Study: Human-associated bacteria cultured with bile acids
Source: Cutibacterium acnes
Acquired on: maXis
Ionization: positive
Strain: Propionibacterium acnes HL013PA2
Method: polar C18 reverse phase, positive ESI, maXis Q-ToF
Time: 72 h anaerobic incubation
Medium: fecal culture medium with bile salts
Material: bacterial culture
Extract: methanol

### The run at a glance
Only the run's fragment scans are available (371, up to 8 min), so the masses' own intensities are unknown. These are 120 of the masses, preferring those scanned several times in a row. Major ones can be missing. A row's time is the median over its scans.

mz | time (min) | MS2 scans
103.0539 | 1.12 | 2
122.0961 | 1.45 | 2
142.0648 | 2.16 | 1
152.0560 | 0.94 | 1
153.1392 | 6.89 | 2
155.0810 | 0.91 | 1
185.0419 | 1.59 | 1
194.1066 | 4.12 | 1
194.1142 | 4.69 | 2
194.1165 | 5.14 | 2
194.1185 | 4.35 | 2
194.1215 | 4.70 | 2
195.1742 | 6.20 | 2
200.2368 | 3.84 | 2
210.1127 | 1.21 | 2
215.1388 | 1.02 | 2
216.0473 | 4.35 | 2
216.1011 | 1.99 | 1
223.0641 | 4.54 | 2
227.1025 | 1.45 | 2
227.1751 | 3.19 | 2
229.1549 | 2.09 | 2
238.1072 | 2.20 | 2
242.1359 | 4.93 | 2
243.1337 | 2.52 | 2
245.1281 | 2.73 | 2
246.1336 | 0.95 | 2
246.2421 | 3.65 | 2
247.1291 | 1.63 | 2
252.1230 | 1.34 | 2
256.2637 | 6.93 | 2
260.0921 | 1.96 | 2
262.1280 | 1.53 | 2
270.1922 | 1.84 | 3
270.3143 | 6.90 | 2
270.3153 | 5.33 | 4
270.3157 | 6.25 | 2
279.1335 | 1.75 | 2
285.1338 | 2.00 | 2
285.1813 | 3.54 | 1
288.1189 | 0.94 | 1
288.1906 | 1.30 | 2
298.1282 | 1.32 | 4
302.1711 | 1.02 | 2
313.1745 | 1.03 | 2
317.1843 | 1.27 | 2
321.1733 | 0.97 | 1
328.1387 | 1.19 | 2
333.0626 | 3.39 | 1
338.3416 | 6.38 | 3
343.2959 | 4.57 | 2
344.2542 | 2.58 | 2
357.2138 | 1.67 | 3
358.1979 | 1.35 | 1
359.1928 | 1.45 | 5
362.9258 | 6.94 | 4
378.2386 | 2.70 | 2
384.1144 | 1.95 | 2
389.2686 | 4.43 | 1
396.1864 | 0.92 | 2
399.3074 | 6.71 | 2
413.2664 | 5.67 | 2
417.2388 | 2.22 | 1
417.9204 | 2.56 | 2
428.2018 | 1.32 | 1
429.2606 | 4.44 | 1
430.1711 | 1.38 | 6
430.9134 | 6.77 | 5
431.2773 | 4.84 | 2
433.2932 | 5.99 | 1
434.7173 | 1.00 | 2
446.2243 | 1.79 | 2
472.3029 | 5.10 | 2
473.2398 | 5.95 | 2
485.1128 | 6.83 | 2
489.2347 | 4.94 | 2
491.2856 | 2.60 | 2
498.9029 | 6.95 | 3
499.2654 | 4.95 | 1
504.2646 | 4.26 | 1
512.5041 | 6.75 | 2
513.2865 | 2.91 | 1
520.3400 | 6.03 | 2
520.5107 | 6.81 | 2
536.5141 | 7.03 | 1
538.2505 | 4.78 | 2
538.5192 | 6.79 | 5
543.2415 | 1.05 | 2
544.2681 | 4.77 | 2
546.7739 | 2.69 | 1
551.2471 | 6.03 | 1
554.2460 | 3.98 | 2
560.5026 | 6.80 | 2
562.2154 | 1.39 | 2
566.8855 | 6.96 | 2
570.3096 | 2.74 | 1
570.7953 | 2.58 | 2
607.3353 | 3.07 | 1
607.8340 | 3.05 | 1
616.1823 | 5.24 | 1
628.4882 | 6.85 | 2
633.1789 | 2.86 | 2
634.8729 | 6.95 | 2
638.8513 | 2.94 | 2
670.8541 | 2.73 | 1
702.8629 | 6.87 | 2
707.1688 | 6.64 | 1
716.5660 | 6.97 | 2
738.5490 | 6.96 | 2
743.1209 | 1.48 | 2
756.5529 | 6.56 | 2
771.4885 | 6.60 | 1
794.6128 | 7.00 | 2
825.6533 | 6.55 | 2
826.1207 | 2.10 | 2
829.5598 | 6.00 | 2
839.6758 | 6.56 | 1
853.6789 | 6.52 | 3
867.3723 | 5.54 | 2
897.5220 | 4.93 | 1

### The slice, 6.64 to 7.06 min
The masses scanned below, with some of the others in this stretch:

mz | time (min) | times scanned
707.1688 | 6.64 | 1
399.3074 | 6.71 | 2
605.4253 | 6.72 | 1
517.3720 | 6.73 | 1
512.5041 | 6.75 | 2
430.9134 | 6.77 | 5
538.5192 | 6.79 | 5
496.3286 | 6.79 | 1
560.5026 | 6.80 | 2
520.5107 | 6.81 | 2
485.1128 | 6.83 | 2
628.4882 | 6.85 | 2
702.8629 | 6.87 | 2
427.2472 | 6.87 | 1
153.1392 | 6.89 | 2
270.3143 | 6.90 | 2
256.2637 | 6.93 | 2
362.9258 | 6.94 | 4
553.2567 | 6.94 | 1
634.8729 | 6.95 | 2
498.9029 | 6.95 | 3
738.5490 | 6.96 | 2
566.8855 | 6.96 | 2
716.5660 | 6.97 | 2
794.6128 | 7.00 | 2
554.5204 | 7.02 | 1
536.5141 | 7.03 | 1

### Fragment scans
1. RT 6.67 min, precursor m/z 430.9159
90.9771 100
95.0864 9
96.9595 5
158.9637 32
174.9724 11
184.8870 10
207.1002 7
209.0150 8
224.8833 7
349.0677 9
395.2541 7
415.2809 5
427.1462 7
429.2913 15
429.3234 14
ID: Reads as salt cluster ion. This scan alone may not settle the call.

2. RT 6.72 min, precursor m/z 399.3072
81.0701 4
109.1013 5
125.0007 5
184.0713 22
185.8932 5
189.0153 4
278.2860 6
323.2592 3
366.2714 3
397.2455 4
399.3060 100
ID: Fragments with one fitting formula: 109.1013 C8H13+, 81.0701 C6H9+.

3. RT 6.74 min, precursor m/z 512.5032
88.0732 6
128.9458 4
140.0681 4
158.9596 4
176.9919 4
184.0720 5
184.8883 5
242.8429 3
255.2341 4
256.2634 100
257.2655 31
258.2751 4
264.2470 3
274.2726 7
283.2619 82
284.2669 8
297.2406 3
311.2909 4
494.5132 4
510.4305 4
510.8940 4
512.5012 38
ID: Ion formula C32H66NO3+; adduct and structure open. This scan alone may not settle the call.
Peak formulas, by exact mass: 256.2634: C16H34NO+; 274.2726: C16H36NO2+; 283.2619: C18H35O2+; 512.5012: C32H66NO3+ (precursor)

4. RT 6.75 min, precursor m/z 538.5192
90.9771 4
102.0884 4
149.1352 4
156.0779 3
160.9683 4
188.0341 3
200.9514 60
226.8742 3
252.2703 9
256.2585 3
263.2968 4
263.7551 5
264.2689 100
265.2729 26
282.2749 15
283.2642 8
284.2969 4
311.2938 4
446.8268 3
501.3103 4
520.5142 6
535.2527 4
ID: Ion formula C34H68NO3+; adduct and structure open. This scan alone may not settle the call. Much of the strong signal is not assigned to this ion.

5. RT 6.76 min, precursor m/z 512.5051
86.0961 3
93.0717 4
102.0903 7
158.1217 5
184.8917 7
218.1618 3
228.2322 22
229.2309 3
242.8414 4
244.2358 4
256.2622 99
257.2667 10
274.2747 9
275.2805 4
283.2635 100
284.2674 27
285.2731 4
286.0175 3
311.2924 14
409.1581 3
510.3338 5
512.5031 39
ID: Ion formula C32H66NO3+; adduct and structure open. This scan alone may not settle the call.
Peak formulas, by exact mass: 228.2322: C14H30NO+; 256.2622: C16H34NO+; 274.2747: C16H36NO2+; 283.2635: C18H35O2+; 512.5031: C32H66NO3+ (precursor)

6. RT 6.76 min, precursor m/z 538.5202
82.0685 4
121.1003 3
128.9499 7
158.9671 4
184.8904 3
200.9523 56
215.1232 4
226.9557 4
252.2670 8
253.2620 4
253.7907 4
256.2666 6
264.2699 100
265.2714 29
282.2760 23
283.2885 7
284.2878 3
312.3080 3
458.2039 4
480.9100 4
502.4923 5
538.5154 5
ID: Ion formula C34H68NO3+; adduct and structure open. This scan alone may not settle the call. Much of the strong signal is not assigned to this ion.

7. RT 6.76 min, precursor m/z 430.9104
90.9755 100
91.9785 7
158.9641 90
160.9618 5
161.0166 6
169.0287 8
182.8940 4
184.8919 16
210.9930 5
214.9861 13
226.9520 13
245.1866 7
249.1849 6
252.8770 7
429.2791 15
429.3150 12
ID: Reads as salt cluster ion.

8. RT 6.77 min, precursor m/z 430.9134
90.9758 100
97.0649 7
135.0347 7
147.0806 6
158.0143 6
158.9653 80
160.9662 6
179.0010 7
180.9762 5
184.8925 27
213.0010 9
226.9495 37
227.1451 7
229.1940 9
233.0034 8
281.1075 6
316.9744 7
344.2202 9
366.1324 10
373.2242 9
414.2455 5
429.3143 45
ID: Reads as salt cluster ion.

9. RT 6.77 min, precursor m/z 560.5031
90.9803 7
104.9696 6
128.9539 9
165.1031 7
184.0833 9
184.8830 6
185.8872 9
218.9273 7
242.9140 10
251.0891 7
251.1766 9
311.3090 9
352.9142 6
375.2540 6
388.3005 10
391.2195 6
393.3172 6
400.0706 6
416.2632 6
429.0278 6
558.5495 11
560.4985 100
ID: Ion formula C34H67NNaO3+; adduct and structure open. Another ion of the same compound would help confirm this.

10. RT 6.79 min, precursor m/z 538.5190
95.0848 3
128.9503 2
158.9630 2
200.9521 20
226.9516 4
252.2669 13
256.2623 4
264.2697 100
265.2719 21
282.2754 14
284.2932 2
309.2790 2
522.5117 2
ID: Tentatively the lipid Cer 34:1;O2 (C34H67NO3, [M+H]+). This scan alone may not settle the call.
Peak formulas, by exact mass: 264.2697: C18H34N+

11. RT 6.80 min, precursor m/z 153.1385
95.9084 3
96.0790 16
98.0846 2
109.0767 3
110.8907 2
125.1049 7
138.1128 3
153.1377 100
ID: Ion formula C9H17N2+; adduct and structure open. This scan alone may not settle the call.

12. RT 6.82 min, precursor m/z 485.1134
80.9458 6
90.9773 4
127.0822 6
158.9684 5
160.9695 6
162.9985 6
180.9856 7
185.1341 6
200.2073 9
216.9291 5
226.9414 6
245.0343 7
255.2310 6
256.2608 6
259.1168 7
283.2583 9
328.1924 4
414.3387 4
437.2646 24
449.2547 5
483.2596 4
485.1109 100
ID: Best ion formula, uncertain: C23H21F3N2NaO3S+. Another ion of the same compound would help confirm this.

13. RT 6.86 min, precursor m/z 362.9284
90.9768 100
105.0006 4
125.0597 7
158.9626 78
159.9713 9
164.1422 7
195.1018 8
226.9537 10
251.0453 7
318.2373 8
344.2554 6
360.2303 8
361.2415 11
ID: Reads as salt cluster ion.

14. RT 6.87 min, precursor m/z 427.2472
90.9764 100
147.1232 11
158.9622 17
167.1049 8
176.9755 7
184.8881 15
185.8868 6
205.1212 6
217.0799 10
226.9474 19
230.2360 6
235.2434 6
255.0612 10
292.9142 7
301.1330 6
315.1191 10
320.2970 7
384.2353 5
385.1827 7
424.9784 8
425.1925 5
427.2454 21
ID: Best ion formula, uncertain: C24H36NaO5+. This scan alone may not settle the call. Much of the strong signal is not assigned to this ion.

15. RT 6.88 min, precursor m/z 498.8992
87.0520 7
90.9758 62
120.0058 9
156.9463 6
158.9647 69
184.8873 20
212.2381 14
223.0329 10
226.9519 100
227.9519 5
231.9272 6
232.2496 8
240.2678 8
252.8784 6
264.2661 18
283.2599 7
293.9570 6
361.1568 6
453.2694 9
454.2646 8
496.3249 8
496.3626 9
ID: Reads as salt cluster ion.

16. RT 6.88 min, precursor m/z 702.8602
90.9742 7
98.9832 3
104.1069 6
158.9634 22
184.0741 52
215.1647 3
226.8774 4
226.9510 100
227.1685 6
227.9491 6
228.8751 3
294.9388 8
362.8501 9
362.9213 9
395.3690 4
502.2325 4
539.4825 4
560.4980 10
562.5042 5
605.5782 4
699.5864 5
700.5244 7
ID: Reads as salt cluster ion. This scan alone may not settle the call.

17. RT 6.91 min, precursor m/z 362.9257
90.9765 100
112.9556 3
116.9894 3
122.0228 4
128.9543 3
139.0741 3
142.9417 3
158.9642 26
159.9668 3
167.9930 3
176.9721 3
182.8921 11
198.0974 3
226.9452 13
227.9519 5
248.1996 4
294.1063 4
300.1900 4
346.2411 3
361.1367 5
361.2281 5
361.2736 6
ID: Reads as salt cluster ion.

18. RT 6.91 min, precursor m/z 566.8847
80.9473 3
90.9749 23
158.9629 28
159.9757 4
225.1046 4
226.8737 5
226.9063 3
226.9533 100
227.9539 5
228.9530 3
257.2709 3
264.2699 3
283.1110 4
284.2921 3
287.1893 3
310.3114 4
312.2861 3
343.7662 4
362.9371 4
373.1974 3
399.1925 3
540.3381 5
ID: Reads as salt cluster ion.

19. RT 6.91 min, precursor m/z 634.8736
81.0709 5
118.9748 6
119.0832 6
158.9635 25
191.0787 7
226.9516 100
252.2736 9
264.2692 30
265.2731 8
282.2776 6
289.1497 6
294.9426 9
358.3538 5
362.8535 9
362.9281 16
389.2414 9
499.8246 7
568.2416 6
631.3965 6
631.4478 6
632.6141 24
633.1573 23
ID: Reads as salt cluster ion. This scan alone may not settle the call.

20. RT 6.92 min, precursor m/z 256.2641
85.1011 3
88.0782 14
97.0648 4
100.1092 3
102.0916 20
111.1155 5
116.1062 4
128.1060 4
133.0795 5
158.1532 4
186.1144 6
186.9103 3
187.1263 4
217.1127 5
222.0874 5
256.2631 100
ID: C16H34NO+; most likely C16H33NO as [M+H]+. No structure assigned.

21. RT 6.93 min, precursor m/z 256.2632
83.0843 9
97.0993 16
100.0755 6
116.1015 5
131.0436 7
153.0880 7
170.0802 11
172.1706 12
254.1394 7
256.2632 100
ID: Best ion formula, uncertain: C16H34NO+.

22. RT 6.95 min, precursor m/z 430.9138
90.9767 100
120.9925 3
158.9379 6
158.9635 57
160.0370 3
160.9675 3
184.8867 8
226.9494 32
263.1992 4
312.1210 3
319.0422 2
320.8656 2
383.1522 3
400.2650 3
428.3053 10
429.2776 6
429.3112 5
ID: Reads as salt cluster ion.

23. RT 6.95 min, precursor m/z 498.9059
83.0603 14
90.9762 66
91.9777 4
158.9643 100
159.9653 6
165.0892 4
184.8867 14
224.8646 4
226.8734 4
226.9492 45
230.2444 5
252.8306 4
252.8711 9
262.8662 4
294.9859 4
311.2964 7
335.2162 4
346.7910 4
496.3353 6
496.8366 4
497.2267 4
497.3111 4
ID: Reads as salt cluster ion (C7H3O10F6Na6+).

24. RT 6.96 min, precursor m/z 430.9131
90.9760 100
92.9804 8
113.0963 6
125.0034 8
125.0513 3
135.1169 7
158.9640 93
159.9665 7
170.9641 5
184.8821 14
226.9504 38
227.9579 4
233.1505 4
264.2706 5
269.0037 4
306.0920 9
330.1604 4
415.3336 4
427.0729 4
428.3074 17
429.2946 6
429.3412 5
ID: Reads as salt cluster ion.

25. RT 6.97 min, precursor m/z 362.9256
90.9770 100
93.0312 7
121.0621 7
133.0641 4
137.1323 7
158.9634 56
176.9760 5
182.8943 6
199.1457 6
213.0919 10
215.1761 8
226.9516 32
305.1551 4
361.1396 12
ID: Reads as salt cluster ion.

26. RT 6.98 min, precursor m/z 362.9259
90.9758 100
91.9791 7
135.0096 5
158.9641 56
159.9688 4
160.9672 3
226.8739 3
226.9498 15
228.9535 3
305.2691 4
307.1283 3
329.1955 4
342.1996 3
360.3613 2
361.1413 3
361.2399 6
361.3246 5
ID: Reads as salt cluster ion.

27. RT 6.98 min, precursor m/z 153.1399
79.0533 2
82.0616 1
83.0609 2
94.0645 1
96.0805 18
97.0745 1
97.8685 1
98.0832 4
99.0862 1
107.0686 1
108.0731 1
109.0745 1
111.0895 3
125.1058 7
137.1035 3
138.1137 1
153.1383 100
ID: Fragments with one fitting formula: 96.0805 C6H10N+, 94.0645 C6H8N+, 83.0609 C4H7N2+.

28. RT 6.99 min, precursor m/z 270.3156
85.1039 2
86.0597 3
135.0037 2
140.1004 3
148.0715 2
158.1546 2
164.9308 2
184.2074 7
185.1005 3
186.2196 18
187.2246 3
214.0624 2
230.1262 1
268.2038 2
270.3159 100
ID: Ion formula C18H40N+; adduct and structure open. This scan alone may not settle the call.

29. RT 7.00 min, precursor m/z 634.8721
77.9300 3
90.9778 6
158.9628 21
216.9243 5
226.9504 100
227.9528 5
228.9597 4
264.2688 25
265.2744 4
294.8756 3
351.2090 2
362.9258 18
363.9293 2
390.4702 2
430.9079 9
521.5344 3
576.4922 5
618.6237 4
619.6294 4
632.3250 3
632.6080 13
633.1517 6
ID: Reads as salt cluster ion.

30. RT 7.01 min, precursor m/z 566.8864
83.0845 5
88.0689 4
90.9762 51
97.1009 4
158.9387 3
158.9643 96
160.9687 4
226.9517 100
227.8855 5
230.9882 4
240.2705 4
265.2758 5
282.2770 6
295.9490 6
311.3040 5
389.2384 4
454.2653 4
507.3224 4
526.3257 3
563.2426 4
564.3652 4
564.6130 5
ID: Reads as salt cluster ion.

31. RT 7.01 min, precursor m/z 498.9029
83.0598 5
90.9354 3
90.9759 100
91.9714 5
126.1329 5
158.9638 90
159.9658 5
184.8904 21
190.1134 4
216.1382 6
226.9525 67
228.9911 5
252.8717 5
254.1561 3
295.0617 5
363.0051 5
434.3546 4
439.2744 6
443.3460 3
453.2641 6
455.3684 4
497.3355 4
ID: Reads as salt cluster ion.

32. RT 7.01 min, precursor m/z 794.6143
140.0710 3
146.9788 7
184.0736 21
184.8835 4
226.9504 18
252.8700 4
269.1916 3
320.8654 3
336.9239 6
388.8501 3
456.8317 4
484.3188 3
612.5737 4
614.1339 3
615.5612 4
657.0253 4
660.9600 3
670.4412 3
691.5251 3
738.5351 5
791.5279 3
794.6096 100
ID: Fragments with one fitting formula: 140.0710 C7H10NO2+.

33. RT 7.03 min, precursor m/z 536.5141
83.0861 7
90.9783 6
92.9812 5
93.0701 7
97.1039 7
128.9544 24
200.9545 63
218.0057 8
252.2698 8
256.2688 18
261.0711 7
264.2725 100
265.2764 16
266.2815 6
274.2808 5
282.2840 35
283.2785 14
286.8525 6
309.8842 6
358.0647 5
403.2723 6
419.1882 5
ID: Fragments with one fitting formula: 93.0701 C7H9+, 83.0861 C6H11+.

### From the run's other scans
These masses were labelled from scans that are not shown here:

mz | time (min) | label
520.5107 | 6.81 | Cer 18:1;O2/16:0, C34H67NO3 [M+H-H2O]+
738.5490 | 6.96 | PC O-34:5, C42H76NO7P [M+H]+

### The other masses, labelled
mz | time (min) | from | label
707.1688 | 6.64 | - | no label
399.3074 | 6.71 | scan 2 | no label
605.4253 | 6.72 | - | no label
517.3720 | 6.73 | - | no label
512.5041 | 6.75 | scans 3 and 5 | probably C32H66NO3+
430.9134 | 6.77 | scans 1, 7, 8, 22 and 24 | probably a salt cluster ion
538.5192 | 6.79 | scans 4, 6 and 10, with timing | probably [M+H]+ of the molecule that gives 520.5107 (Cer 18:1;O2/16:0)
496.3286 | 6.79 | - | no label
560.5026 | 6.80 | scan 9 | probably C34H67NNaO3+
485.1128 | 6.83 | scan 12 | tentatively C23H21F3N2NaO3S+
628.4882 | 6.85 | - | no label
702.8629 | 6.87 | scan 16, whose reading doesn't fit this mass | no label
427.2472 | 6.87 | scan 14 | tentatively C24H36NaO5+ (the spectrum may be mixed)
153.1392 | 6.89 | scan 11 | probably C9H17N2+
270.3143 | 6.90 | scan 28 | probably C18H40N+
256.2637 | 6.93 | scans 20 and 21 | probably C16H33NO [M+H]+
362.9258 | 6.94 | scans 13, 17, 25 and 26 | probably a salt cluster ion
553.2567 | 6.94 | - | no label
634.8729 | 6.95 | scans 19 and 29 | probably a salt cluster ion
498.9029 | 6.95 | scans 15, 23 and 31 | probably a salt cluster ion
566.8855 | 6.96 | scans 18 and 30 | probably a salt cluster ion
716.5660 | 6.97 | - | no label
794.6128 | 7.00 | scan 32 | no label
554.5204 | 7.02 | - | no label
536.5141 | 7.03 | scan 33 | no label

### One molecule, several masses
- At 6.81 min, 2 masses probably come from one molecule, Cer 18:1;O2/16:0 (C34H67NO3): 520.5107 [M+H-H2O]+ and 538.5192 [M+H]+.